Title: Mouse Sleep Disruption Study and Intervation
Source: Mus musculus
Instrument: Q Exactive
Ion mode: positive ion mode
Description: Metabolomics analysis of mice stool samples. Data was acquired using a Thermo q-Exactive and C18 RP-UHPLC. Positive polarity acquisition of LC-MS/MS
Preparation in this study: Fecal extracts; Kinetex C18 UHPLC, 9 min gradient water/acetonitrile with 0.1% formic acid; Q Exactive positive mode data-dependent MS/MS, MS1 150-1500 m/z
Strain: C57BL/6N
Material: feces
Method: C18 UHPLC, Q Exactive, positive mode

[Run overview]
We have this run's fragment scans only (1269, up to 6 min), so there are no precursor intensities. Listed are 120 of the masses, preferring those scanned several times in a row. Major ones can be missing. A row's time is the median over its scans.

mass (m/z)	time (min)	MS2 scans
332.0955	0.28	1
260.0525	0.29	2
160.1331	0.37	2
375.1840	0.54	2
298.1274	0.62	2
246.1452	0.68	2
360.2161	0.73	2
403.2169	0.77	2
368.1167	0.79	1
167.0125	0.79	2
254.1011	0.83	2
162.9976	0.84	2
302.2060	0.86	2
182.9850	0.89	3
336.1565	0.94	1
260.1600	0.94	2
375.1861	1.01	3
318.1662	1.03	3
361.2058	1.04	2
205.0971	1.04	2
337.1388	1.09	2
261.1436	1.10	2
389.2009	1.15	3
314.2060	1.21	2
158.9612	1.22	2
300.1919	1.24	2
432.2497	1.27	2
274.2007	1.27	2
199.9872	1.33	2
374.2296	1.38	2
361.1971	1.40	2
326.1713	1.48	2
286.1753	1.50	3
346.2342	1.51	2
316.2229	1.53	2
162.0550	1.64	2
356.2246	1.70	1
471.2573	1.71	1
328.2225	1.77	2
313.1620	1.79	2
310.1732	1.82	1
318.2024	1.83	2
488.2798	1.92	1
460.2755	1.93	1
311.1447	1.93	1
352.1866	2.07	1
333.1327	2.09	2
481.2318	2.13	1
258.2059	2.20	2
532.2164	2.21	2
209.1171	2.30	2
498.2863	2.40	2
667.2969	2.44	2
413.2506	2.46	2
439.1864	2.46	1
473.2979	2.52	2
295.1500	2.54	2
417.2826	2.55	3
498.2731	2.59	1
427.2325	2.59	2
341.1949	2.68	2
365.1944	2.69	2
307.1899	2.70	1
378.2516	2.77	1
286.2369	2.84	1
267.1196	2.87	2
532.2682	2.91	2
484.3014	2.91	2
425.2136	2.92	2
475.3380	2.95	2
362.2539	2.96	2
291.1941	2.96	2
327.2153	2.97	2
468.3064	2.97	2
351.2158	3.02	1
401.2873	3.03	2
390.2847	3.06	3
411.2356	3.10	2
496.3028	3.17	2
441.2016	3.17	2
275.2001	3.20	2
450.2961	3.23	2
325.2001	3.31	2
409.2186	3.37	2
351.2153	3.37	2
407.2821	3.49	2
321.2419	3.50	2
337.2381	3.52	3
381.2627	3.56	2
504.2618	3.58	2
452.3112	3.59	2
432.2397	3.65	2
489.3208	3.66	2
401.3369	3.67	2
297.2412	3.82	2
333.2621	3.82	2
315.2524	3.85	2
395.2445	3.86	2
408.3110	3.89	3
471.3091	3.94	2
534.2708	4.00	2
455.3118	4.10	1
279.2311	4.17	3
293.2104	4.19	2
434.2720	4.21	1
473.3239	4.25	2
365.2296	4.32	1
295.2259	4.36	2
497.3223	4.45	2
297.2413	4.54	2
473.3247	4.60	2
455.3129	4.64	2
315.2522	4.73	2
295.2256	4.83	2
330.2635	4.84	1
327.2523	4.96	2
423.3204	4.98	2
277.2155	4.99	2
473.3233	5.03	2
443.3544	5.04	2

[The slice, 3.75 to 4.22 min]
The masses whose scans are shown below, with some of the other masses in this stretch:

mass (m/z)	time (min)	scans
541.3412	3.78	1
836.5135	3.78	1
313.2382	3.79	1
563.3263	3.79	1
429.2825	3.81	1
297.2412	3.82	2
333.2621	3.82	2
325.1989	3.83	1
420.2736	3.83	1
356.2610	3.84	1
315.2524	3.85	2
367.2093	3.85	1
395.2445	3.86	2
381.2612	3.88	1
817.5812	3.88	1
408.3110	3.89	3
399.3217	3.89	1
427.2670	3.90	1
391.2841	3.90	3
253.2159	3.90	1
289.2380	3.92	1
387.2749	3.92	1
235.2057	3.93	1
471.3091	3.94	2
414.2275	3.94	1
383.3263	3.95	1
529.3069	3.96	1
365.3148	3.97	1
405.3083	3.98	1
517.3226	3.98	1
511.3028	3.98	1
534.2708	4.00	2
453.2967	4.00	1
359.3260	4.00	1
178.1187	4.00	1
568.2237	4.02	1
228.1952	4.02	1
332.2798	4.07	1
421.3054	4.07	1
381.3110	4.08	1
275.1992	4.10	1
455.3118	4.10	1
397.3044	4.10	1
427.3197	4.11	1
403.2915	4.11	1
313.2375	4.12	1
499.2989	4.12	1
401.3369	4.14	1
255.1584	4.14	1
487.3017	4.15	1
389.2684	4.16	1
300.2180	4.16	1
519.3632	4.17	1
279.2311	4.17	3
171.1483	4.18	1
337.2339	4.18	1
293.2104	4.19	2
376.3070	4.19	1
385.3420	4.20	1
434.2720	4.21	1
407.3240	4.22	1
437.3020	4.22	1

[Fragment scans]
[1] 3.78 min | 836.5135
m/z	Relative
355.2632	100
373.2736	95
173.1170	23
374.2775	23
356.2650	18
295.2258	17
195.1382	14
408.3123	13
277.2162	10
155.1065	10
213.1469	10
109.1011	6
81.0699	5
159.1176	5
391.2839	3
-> Low-mass fragments fit 109.1011 C8H13+, 81.0699 C6H9+.

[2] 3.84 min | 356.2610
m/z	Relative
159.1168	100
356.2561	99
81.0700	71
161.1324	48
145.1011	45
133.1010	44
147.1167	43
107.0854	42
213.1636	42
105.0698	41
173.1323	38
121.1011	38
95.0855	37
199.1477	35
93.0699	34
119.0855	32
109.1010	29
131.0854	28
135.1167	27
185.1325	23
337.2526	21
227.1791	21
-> Low-mass fragments fit 159.1168 C12H15+, 147.1167 C11H15+, 145.1011 C11H13+, 135.1167 C10H15+, 133.1010 C10H13+, 131.0854 C10H11+, 121.1011 C9H13+, 119.0855 C9H11+, 109.1010 C8H13+, 107.0854 C8H11+, 105.0698 C8H9+, 95.0855 C7H11+, 93.0699 C7H9+, 81.0700 C6H9+. Tentative formulas, best first: C20H38NO2S+, score 0.17.

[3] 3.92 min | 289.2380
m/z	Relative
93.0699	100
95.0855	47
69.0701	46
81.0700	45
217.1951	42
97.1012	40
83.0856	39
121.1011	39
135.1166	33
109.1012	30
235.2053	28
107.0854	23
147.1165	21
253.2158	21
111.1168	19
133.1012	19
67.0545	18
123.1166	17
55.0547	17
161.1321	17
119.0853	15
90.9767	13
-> Likely formula C16H32O4 ([M+H]+, ion C16H33O4+). Class: Fatty Acyls.
Peaks: m/z 55.0547 C4H7+ | m/z 67.0545 C5H7+ | m/z 69.0701 C5H9+ | m/z 81.0700 C6H9+ | m/z 83.0856 C6H11+ | m/z 93.0699 C7H9+ | m/z 95.0855 C7H11+ | m/z 97.1012 C7H13+ (loss of C9H20O4) | m/z 107.0854 C8H11+ | m/z 109.1012 C8H13+ | m/z 111.1168 C8H15+ (loss of C8H18O4) | m/z 119.0853 C9H11+ | m/z 121.1011 C9H13+ | m/z 123.1166 C9H15+ | m/z 133.1012 C10H13+ | m/z 135.1166 C10H15+ | m/z 147.1165 C11H15+ | m/z 217.1951 C16H25+ | m/z 235.2053 C16H27O+ (loss of 3 H2O) | m/z 253.2158 C16H29O2+ (loss of 2 H2O)
Chance of each structure for C16H32O4 [M+H]+: 10,16-dihydroxyhexadecanoic acid, O=C(O)CCCCCCCCC(O)CCCCCCO, p=0.13 | 9,16-dihydroxy-palmitic acid, O=C(O)CCCCCCCC(O)CCCCCCCO, p=0.05 | 11,16-dihydroxyhexadecanoic acid, O=C(O)CCCCCCCCCC(O)CCCCCO, p=0.03 | not listed, p=0.79

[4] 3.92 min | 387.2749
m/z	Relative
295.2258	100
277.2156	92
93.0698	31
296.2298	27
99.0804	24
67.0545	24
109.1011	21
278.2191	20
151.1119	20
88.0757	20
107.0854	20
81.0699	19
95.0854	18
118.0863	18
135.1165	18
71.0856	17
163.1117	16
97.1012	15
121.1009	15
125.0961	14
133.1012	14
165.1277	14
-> Likely formula C21H38O6 ([M+H]+, ion C21H39O6+).
Peaks: m/z 67.0545 C5H7+ | m/z 71.0856 C5H11+ | m/z 81.0699 C6H9+ | m/z 93.0698 C7H9+ | m/z 95.0854 C7H11+ | m/z 97.1012 C7H13+ | m/z 99.0804 C6H11O+ | m/z 107.0854 C8H11+ | m/z 109.1011 C8H13+ | m/z 121.1009 C9H13+ | m/z 125.0961 C8H13O+ | m/z 133.1012 C10H13+ | m/z 135.1165 C10H15+ | m/z 151.1119 C10H15O+ | m/z 163.1117 C11H15O+ | m/z 165.1277 C11H17O+ | m/z 277.2156 C18H29O2+ | m/z 295.2258 C18H31O3+ (loss of C3H8O3)

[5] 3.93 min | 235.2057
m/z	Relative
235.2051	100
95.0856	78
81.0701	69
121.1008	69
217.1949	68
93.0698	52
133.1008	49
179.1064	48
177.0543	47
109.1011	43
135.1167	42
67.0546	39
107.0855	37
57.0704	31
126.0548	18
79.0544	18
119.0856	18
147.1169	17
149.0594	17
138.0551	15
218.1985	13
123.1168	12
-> The ion is C16H27O+.
Peaks: m/z 57.0704 C4H9+ (loss of C12H18O) | m/z 67.0546 C5H7+ (loss of C11H20O) | m/z 79.0544 C6H7+ (loss of C10H20O) | m/z 81.0701 C6H9+ (loss of C10H18O) | m/z 93.0698 C7H9+ (loss of C9H18O) | m/z 95.0856 C7H11+ (loss of C9H16O) | m/z 107.0855 C8H11+ (loss of C8H16O) | m/z 109.1011 C8H13+ (loss of C8H14O) | m/z 119.0856 C9H11+ (loss of C7H16O) | m/z 121.1008 C9H13+ (loss of C7H14O) | m/z 123.1168 C9H15+ (loss of C7H12O) | m/z 133.1008 C10H13+ (loss of C6H14O) | m/z 135.1167 C10H15+ (loss of C6H12O) | m/z 147.1169 C11H15+ (loss of C5H12O) | m/z 217.1949 C16H25+ (loss of H2O) | m/z 235.2051 precursor

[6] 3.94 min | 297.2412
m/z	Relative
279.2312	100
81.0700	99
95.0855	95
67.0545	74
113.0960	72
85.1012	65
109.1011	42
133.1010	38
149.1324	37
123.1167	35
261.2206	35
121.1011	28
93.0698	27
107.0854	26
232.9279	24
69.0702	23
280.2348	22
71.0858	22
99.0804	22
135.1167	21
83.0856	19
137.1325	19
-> A weak lead: FA 18:1;O2, C18H34O4, [M+H-H2O]+.
Peaks: m/z 67.0545 C5H7+ | m/z 69.0702 C5H9+ | m/z 71.0858 C5H11+ | m/z 81.0700 C6H9+ | m/z 83.0856 C6H11+ | m/z 85.1012 C6H13+ | m/z 93.0698 C7H9+ | m/z 95.0855 C7H11+ | m/z 99.0804 C6H11O+ (loss of C12H22O2) | m/z 107.0854 C8H11+ (loss of C10H22O3) | m/z 109.1011 C8H13+ (loss of C10H20O3) | m/z 113.0960 C7H13O+ (loss of C11H20O2) | m/z 121.1011 C9H13+ (loss of C9H20O3) | m/z 123.1167 C9H15+ (loss of C9H18O3) | m/z 133.1010 C10H13+ | m/z 135.1167 C10H15+ (loss of C8H18O3) | m/z 137.1325 C10H17+ (loss of C8H16O3) | m/z 149.1324 C11H17+ (loss of C7H16O3) | m/z 261.2206 C18H29O+ (loss of 2 H2O) | m/z 279.2312 C18H31O2+ (loss of H2O)

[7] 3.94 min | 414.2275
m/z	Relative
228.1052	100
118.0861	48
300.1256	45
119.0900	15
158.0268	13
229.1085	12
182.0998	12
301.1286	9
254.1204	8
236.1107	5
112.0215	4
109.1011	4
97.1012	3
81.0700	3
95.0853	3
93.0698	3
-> Low-mass fragments fit 118.0861 C5H12NO2+. Tentative formulas, best first: C21H36NO5S+, score 0.21.

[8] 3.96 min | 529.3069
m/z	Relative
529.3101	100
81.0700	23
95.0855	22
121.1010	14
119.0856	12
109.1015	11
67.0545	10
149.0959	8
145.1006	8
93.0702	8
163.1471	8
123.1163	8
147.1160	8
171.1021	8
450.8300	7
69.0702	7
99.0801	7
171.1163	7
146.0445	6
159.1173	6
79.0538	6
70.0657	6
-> Low-mass fragments fit 171.1163 C13H15+, 171.1021 C9H15O3+, 159.1173 C12H15+, 145.1006 C11H13+, 123.1163 C9H15+, 121.1010 C9H13+, 119.0856 C9H11+, 109.1015 C8H13+, 95.0855 C7H11+, 93.0702 C7H9+, 81.0700 C6H9+, 79.0538 C6H7+, 70.0657 C4H8N+, 69.0702 C5H9+, 67.0545 C5H7+.

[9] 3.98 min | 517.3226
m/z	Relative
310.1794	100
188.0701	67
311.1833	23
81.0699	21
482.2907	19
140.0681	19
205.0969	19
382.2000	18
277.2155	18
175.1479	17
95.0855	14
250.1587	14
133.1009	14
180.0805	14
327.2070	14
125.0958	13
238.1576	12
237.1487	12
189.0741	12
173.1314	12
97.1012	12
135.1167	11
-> Likely formula C29H44N2O6 ([M+H]+, ion C29H45N2O6+).
Peaks: m/z 81.0699 C6H9+ | m/z 95.0855 C7H11+ | m/z 97.1012 C7H13+ | m/z 125.0958 C8H13O+ | m/z 133.1009 C10H13+ | m/z 135.1167 C10H15+ | m/z 173.1314 C13H17+ | m/z 175.1479 C13H19+ | m/z 180.0805 C13H10N+ | m/z 188.0701 C11H10NO2+ | m/z 205.0969 C11H13N2O2+ | m/z 237.1487 C14H21O3+ | m/z 238.1576 C17H20N+ | m/z 250.1587 C18H20N+ | m/z 277.2155 C18H29O2+ | m/z 310.1794 C20H24NO2+ | m/z 327.2070 C20H27N2O2+ (loss of C9H18O4) | m/z 482.2907 C29H40NO5+ (loss of H2O + NH3)

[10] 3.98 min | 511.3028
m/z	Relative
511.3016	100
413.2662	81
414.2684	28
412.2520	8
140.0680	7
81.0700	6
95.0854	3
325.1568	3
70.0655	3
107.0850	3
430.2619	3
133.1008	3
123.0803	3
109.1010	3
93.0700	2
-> Likely formula C29H44O6 ([M+Na]+, ion C29H44NaO6+).
Peaks: m/z 81.0700 C6H9+ | m/z 511.3016 precursor

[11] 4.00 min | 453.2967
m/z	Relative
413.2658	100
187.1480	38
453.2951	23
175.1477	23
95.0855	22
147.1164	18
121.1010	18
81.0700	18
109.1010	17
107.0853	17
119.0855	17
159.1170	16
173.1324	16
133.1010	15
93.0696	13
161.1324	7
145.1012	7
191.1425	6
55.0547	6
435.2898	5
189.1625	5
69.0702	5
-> Tentative composition C29H41O4+. Another ion of the same compound would help confirm this.
Peaks: m/z 55.0547 C4H7+ | m/z 69.0702 C5H9+ | m/z 81.0700 C6H9+ | m/z 93.0696 C7H9+ | m/z 95.0855 C7H11+ | m/z 107.0853 C8H11+ | m/z 109.1010 C8H13+ | m/z 119.0855 C9H11+ | m/z 121.1010 C9H13+ | m/z 133.1010 C10H13+ | m/z 145.1012 C11H13+ | m/z 147.1164 C11H15+ | m/z 159.1170 C12H15+ | m/z 161.1324 C12H17+ | m/z 173.1324 C13H17+ | m/z 175.1477 C13H19+ | m/z 187.1480 C14H19+ | m/z 189.1625 C14H21+ | m/z 191.1425 C13H19O+ | m/z 413.2658 C26H37O4+ (loss of C3H4) | m/z 435.2898 C29H39O3+ (loss of H2O) | m/z 453.2951 precursor

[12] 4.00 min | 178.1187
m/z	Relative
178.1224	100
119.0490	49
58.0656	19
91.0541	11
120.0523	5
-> Low-mass fragments fit 58.0656 C3H8N+.

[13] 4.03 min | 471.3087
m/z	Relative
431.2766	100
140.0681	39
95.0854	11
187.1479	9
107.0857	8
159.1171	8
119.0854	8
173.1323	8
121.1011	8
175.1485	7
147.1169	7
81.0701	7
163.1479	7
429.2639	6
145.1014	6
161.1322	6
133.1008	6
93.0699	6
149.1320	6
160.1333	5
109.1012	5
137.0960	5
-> Likely formula C29H42O5 ([M+H]+, ion C29H43O5+).
Peaks: m/z 81.0701 C6H9+ | m/z 93.0699 C7H9+ | m/z 95.0854 C7H11+ | m/z 107.0857 C8H11+ | m/z 109.1012 C8H13+ | m/z 119.0854 C9H11+ | m/z 121.1011 C9H13+ | m/z 133.1008 C10H13+ | m/z 137.0960 C9H13O+ | m/z 145.1014 C11H13+ | m/z 147.1169 C11H15+ | m/z 149.1320 C11H17+ | m/z 159.1171 C12H15+ | m/z 161.1322 C12H17+ | m/z 163.1479 C12H19+ | m/z 173.1323 C13H17+ | m/z 175.1485 C13H19+ | m/z 187.1479 C14H19+ | m/z 429.2639 C26H37O5+ (loss of C3H6) | m/z 431.2766 C26H39O5+ (loss of C3H4)

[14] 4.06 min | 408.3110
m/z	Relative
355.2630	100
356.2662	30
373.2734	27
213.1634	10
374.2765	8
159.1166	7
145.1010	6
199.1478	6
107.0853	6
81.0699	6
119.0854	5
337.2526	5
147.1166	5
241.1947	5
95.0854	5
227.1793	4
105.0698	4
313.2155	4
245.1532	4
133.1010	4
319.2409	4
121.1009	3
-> Tentatively 7alpha-hydroxy-3-oxo-5beta-cholan-24-oate, CC(CCC(=O)O)C1CCC2C3C(O)CC4CC(=O)CCC4(C)C3CCC12C or a related isomer (C24H38O4, [M+NH4]+).
Peaks: m/z 81.0699 C6H9+ | m/z 95.0854 C7H11+ | m/z 105.0698 C8H9+ | m/z 107.0853 C8H11+ | m/z 119.0854 C9H11+ | m/z 145.1010 C11H13+ | m/z 147.1166 C11H15+ | m/z 159.1166 C12H15+ | m/z 199.1478 C15H19+ | m/z 213.1634 C16H21+ | m/z 313.2155 C21H29O2+ | m/z 337.2526 C24H33O+ | m/z 355.2630 C24H35O2+ (loss of 2 H2O + NH3) | m/z 373.2734 C24H37O3+ (loss of H2O + NH3)

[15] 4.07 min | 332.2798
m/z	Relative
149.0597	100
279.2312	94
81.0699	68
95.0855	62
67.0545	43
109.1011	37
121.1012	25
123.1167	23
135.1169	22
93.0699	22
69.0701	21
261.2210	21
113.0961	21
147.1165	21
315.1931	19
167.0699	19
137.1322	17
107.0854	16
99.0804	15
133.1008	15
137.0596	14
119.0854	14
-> Likely formula C18H34O4 ([M+NH4]+, ion C18H38NO4+).
Peaks: m/z 67.0545 C5H7+ | m/z 69.0701 C5H9+ | m/z 81.0699 C6H9+ | m/z 93.0699 C7H9+ | m/z 95.0855 C7H11+ | m/z 99.0804 C6H11O+ | m/z 107.0854 C8H11+ | m/z 109.1011 C8H13+ | m/z 113.0961 C7H13O+ | m/z 119.0854 C9H11+ | m/z 121.1012 C9H13+ | m/z 123.1167 C9H15+ | m/z 133.1008 C10H13+ | m/z 135.1169 C10H15+ | m/z 137.0596 C8H9O2+ | m/z 137.1322 C10H17+ | m/z 147.1165 C11H15+ | m/z 261.2210 C18H29O+ | m/z 279.2312 C18H31O2+ (loss of 2 H2O + NH3)

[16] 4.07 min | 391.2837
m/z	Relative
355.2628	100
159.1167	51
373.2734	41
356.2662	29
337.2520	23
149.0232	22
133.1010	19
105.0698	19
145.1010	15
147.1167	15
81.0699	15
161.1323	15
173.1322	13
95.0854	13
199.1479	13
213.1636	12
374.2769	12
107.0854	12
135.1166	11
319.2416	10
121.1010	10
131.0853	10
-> Likely cholic acid, CC(CCC(=O)O)C1CCC2C3C(O)CC4CC(O)CCC4(C)C3CC(O)C12C or a close isomer (C24H40O5, [M+H-H2O]+). Class: Steroids and steroid derivatives.
Peaks: m/z 81.0699 C6H9+ | m/z 95.0854 C7H11+ | m/z 105.0698 C8H9+ | m/z 107.0854 C8H11+ | m/z 121.1010 C9H13+ | m/z 131.0853 C10H11+ | m/z 133.1010 C10H13+ | m/z 135.1166 C10H15+ | m/z 145.1010 C11H13+ | m/z 147.1167 C11H15+ | m/z 149.0232 C8H5O3+ | m/z 159.1167 C12H15+ | m/z 161.1323 C12H17+ | m/z 173.1322 C13H17+ | m/z 199.1479 C15H19+ (loss of C9H20O4) | m/z 213.1636 C16H21+ (loss of C8H18O4) | m/z 319.2416 C24H31+ | m/z 337.2520 C24H33O+ (loss of 3 H2O) | m/z 355.2628 C24H35O2+ (loss of 2 H2O) | m/z 373.2734 C24H37O3+ (loss of H2O)
Chance of each structure: cholic acid, CC(CCC(=O)O)C1CCC2C3C(O)CC4CC(O)CCC4(C)C3CC(O)C12C as [M+H-H2O]+, p=0.35 | CC(CCC(=O)O)C1CCC2C3CCC4CC(O)CCC4(C)C34OC4CC12C as [M+H]+, p=0.04 | 3beta-Hydroxy-11-oxo-5beta-cholan-24-oic Acid, CC(CCC(=O)O)C1CCC2C3CCC4CC(O)CCC4(C)C3C(=O)CC12C as [M+H]+, p=0.04 | CC(CCC(=O)O)C1CCC2C3C(O)CC4CC(O)CCC4(C)C3C(O)CC12C as [M+H-H2O]+, p=0.04 | 3alpha,12alpha,15alpha-Trihydroxy-5beta-cholan-24-oic Acid, CC(CCC(=O)O)C1CC(O)C2C3CCC4CC(O)CCC4(C)C3CC(O)C12C as [M+H-H2O]+, p=0.04 | not listed, p=0.49

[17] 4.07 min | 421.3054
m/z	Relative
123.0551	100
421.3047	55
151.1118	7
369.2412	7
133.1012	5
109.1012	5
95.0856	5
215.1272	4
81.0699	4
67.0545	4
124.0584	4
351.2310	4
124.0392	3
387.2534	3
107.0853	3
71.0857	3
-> Tentative composition C24H41N2O4+.
Peaks: m/z 95.0856 C7H11+ | m/z 109.1012 C8H13+ | m/z 123.0551 C6H7N2O+ | m/z 133.1012 C10H13+ | m/z 151.1118 C10H15O+ | m/z 215.1272 C11H19O4+ | m/z 421.3047 precursor

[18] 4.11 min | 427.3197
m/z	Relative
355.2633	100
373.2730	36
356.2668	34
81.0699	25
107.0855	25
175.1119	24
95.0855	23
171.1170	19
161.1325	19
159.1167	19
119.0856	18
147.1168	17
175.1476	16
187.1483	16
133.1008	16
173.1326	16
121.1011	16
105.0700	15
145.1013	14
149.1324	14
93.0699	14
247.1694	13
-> Tentative composition C28H43O3+.
Peaks: m/z 81.0699 C6H9+ | m/z 93.0699 C7H9+ | m/z 95.0855 C7H11+ | m/z 105.0700 C8H9+ | m/z 107.0855 C8H11+ | m/z 119.0856 C9H11+ | m/z 121.1011 C9H13+ | m/z 133.1008 C10H13+ | m/z 145.1013 C11H13+ | m/z 147.1168 C11H15+ | m/z 149.1324 C11H17+ | m/z 159.1167 C12H15+ | m/z 161.1325 C12H17+ | m/z 171.1170 C13H15+ | m/z 173.1326 C13H17+ | m/z 175.1119 C12H15O+ | m/z 175.1476 C13H19+ | m/z 187.1483 C14H19+ | m/z 247.1694 C16H23O2+ (loss of C12H20O) | m/z 355.2633 C24H35O2+ (loss of C4H8O) | m/z 373.2730 C24H37O3+ (loss of C4H6)

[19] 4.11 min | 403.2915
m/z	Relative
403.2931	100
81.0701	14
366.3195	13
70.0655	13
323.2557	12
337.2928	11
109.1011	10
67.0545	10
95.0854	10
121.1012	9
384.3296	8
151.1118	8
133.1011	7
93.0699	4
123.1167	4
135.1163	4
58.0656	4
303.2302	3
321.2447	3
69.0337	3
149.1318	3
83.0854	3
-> Likely formula C22H40N2O3 ([M+Na]+, ion C22H40N2NaO3+). Another ion of the same compound would help confirm this.
Peaks: m/z 58.0656 C3H8N+ | m/z 67.0545 C5H7+ | m/z 69.0337 C4H5O+ | m/z 70.0655 C4H8N+ | m/z 81.0701 C6H9+ | m/z 83.0854 C6H11+ | m/z 93.0699 C7H9+ | m/z 95.0854 C7H11+ | m/z 109.1011 C8H13+ | m/z 121.1012 C9H13+ | m/z 123.1167 C9H15+ | m/z 133.1011 C10H13+ | m/z 135.1163 C10H15+ | m/z 149.1318 C11H17+ | m/z 151.1118 C10H15O+ | m/z 403.2931 precursor

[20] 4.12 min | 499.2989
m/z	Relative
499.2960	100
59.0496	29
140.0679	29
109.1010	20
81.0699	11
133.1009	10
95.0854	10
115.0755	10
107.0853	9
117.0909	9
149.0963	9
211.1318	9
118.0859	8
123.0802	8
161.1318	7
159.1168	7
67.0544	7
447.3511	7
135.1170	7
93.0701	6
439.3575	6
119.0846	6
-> Low-mass fragments fit 159.1168 C12H15+, 135.1170 C10H15+, 133.1009 C10H13+, 118.0859 C5H12NO2+, 109.1010 C8H13+, 107.0853 C8H11+, 95.0854 C7H11+, 93.0701 C7H9+, 81.0699 C6H9+, 67.0544 C5H7+, 59.0496 C3H7O+.

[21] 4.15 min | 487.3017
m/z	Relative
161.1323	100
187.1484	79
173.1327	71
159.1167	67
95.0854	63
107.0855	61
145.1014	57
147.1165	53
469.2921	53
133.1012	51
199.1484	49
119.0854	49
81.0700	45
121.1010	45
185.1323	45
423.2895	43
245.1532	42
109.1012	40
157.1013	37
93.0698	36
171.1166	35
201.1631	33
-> Tentative composition C29H43O6+. This scan alone may not settle the call.
Peaks: m/z 81.0700 C6H9+ | m/z 93.0698 C7H9+ | m/z 95.0854 C7H11+ | m/z 107.0855 C8H11+ | m/z 109.1012 C8H13+ | m/z 119.0854 C9H11+ | m/z 121.1010 C9H13+ | m/z 133.1012 C10H13+ | m/z 145.1014 C11H13+ | m/z 147.1165 C11H15+ | m/z 157.1013 C12H13+ | m/z 159.1167 C12H15+ | m/z 161.1323 C12H17+ | m/z 171.1166 C13H15+ | m/z 173.1327 C13H17+ | m/z 185.1323 C14H17+ | m/z 187.1484 C14H19+ | m/z 199.1484 C15H19+ | m/z 201.1631 C15H21+ | m/z 245.1532 C16H21O2+ | m/z 423.2895 C28H39O3+ (loss of CH2O2 + H2O) | m/z 469.2921 C29H41O5+ (loss of H2O)

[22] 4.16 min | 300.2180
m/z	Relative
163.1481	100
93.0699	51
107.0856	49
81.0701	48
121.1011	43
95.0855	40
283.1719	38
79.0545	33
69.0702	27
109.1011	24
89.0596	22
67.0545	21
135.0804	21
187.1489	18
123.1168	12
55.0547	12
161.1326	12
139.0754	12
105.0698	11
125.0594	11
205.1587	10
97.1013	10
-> Low-mass fragments fit 163.1481 C12H19+, 123.1168 C9H15+, 121.1011 C9H13+, 109.1011 C8H13+, 107.0856 C8H11+, 97.1013 C7H13+, 95.0855 C7H11+, 93.0699 C7H9+, 89.0596 C4H9O2+, 81.0701 C6H9+, 79.0545 C6H7+, 69.0702 C5H9+, 67.0545 C5H7+, 55.0547 C4H7+. Tentative formulas, best first: C16H30NO4+, score 0.39. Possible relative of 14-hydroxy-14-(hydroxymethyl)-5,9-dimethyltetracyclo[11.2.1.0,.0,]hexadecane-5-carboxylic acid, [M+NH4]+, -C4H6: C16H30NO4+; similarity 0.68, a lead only.

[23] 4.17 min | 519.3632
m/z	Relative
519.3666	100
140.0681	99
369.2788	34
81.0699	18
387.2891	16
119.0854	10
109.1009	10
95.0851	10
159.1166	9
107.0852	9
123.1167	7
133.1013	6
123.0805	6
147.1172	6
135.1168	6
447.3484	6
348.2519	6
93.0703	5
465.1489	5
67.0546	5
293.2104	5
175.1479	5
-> Low-mass fragments fit 159.1166 C12H15+, 147.1172 C11H15+, 135.1168 C10H15+, 133.1013 C10H13+, 123.1167 C9H15+, 119.0854 C9H11+, 109.1009 C8H13+, 107.0852 C8H11+, 95.0851 C7H11+, 93.0703 C7H9+, 81.0699 C6H9+, 67.0546 C5H7+.

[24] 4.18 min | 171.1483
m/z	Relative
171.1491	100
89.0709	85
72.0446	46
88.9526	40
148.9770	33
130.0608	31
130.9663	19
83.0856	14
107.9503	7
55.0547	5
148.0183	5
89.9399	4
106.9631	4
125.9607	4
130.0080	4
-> Likely formula C9H18N2O ([M+H]+, ion C9H19N2O+).
Peaks: m/z 55.0547 C4H7+ (loss of C5H12N2O) | m/z 72.0446 C3H6NO+ (loss of C6H13N) | m/z 83.0856 C6H11+ (loss of C3H8N2O) | m/z 89.0709 C3H9N2O+ (loss of C6H10) | m/z 171.1491 precursor
Chance of each structure for C9H18N2O [M+H]+: 3-Cyclohexyl-1,1-dimethylurea, CN(C)C(=O)NC1CCCCC1, p=0.32 | 1-Cyclohexyl-3-ethylurea, CCNC(=O)NC1CCCCC1, p=0.04 | not listed, p=0.64

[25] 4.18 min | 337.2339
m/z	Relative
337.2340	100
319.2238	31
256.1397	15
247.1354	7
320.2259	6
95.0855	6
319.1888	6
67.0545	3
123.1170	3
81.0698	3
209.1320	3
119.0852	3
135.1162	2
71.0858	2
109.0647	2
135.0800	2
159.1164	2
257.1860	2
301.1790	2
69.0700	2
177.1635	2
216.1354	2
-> Tentative composition C18H34NaO4+.
Peaks: m/z 67.0545 C5H7+ | m/z 69.0700 C5H9+ | m/z 71.0858 C5H11+ | m/z 81.0698 C6H9+ | m/z 95.0855 C7H11+ | m/z 109.0647 C7H9O+ | m/z 119.0852 C9H11+ | m/z 123.1170 C9H15+ | m/z 135.0800 C9H11O+ | m/z 135.1162 C10H15+ | m/z 159.1164 C12H15+ | m/z 177.1635 C13H21+ | m/z 319.2238 C18H32NaO3+ (loss of H2O) | m/z 337.2340 precursor

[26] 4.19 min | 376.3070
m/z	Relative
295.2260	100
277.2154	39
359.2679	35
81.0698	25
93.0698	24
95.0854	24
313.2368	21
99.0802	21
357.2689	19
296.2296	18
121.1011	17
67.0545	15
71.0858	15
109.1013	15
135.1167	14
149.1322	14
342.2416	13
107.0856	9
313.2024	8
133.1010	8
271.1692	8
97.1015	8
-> Low-mass fragments fit 149.1322 C11H17+, 135.1167 C10H15+, 133.1010 C10H13+, 121.1011 C9H13+, 109.1013 C8H13+, 107.0856 C8H11+, 97.1015 C7H13+, 95.0854 C7H11+, 93.0698 C7H9+, 81.0698 C6H9+, 71.0858 C5H11+, 67.0545 C5H7+. Tentative formulas, best first: C20H42NO5+, score 0.22.

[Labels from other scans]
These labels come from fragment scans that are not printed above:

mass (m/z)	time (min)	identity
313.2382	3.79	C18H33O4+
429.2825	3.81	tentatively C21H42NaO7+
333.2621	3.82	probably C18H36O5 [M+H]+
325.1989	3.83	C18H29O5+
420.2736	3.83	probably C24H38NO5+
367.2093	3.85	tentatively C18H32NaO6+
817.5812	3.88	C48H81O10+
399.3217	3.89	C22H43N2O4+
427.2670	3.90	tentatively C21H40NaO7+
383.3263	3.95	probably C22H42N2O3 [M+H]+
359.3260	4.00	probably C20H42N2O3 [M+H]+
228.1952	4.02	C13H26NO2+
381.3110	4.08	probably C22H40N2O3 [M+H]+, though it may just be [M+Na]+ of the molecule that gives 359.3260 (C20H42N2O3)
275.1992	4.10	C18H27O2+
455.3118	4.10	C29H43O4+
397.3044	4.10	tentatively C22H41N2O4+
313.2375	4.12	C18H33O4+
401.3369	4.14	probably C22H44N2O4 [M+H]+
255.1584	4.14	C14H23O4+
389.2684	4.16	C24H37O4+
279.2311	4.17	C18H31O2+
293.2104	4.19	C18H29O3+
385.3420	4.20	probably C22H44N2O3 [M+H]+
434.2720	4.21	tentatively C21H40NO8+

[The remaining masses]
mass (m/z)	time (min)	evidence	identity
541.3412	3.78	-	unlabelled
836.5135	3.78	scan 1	unlabelled
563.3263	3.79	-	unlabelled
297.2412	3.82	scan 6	tentatively FA 18:1;O2, C18H34O4 [M+H-H2O]+
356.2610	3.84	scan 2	unlabelled
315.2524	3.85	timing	probably [M+H]+ of the molecule that gives 297.2412 (tentatively FA 18:1;O2)
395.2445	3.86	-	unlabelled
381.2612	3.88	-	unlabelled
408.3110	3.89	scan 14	tentatively 7alpha-hydroxy-3-oxo-5beta-cholan-24-oate or an isomer, C24H38O4 [M+NH4]+
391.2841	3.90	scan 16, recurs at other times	likely cholic acid or an isomer, C24H40O5 [M+H-H2O]+ (perhaps background, or a peak's tail)
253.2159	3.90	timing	probably [M+H-2H2O]+ of the molecule that gives 289.2380 (C16H32O4)
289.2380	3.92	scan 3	probably C16H32O4 [M+H]+
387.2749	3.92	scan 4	probably C21H38O6 [M+H]+
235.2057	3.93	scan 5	C16H27O+
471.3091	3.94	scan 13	probably C29H42O5 [M+H]+
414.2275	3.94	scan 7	unlabelled
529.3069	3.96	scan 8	unlabelled
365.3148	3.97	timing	probably [M+H-H2O]+ of the molecule that gives 383.3263 (C22H42N2O3)
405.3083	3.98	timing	probably [M+Na]+ of the molecule that gives 383.3263 (C22H42N2O3)
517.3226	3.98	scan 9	probably C29H44N2O6 [M+H]+
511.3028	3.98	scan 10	probably C29H44O6 [M+Na]+
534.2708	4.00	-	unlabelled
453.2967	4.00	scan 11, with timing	probably [M+H-H2O]+ of the molecule that gives 471.3091 (C29H42O5)
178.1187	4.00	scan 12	unlabelled
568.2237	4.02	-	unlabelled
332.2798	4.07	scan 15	probably C18H34O4 [M+NH4]+
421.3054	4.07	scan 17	tentatively C24H41N2O4+
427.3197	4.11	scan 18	tentatively C28H43O3+
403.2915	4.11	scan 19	probably C22H40N2O3 [M+Na]+
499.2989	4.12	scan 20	unlabelled
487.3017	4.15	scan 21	tentatively C29H43O6+
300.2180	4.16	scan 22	unlabelled
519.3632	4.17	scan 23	unlabelled
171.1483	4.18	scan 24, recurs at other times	probably C9H18N2O [M+H]+ (perhaps background, or a peak's tail)
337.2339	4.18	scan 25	tentatively C18H34NaO4+
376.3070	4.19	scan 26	unlabelled
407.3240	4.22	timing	probably [M+Na]+ of the molecule that gives 385.3420 (C22H44N2O3)
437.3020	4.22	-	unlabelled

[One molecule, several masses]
- At 3.82 min, 2 masses probably come from one molecule, tentatively FA 18:1;O2 (C18H34O4): 297.2412 [M+H-H2O]+ and 315.2524 [M+H]+.
- At 3.92 min, 2 masses probably come from one molecule, C16H32O4: 289.2380 [M+H]+ and 253.2159 [M+H-2H2O]+.
- At 3.94 min, 2 masses probably come from one molecule, C29H42O5: 471.3091 [M+H]+ and 453.2967 [M+H-H2O]+.
- At 3.95 min, 3 masses probably come from one molecule, C22H42N2O3: 383.3263 [M+H]+, 405.3083 [M+Na]+ and 365.3148 [M+H-H2O]+.
- At 4.20 min, 2 masses probably come from one molecule, C22H44N2O3: 385.3420 [M+H]+ and 407.3240 [M+Na]+.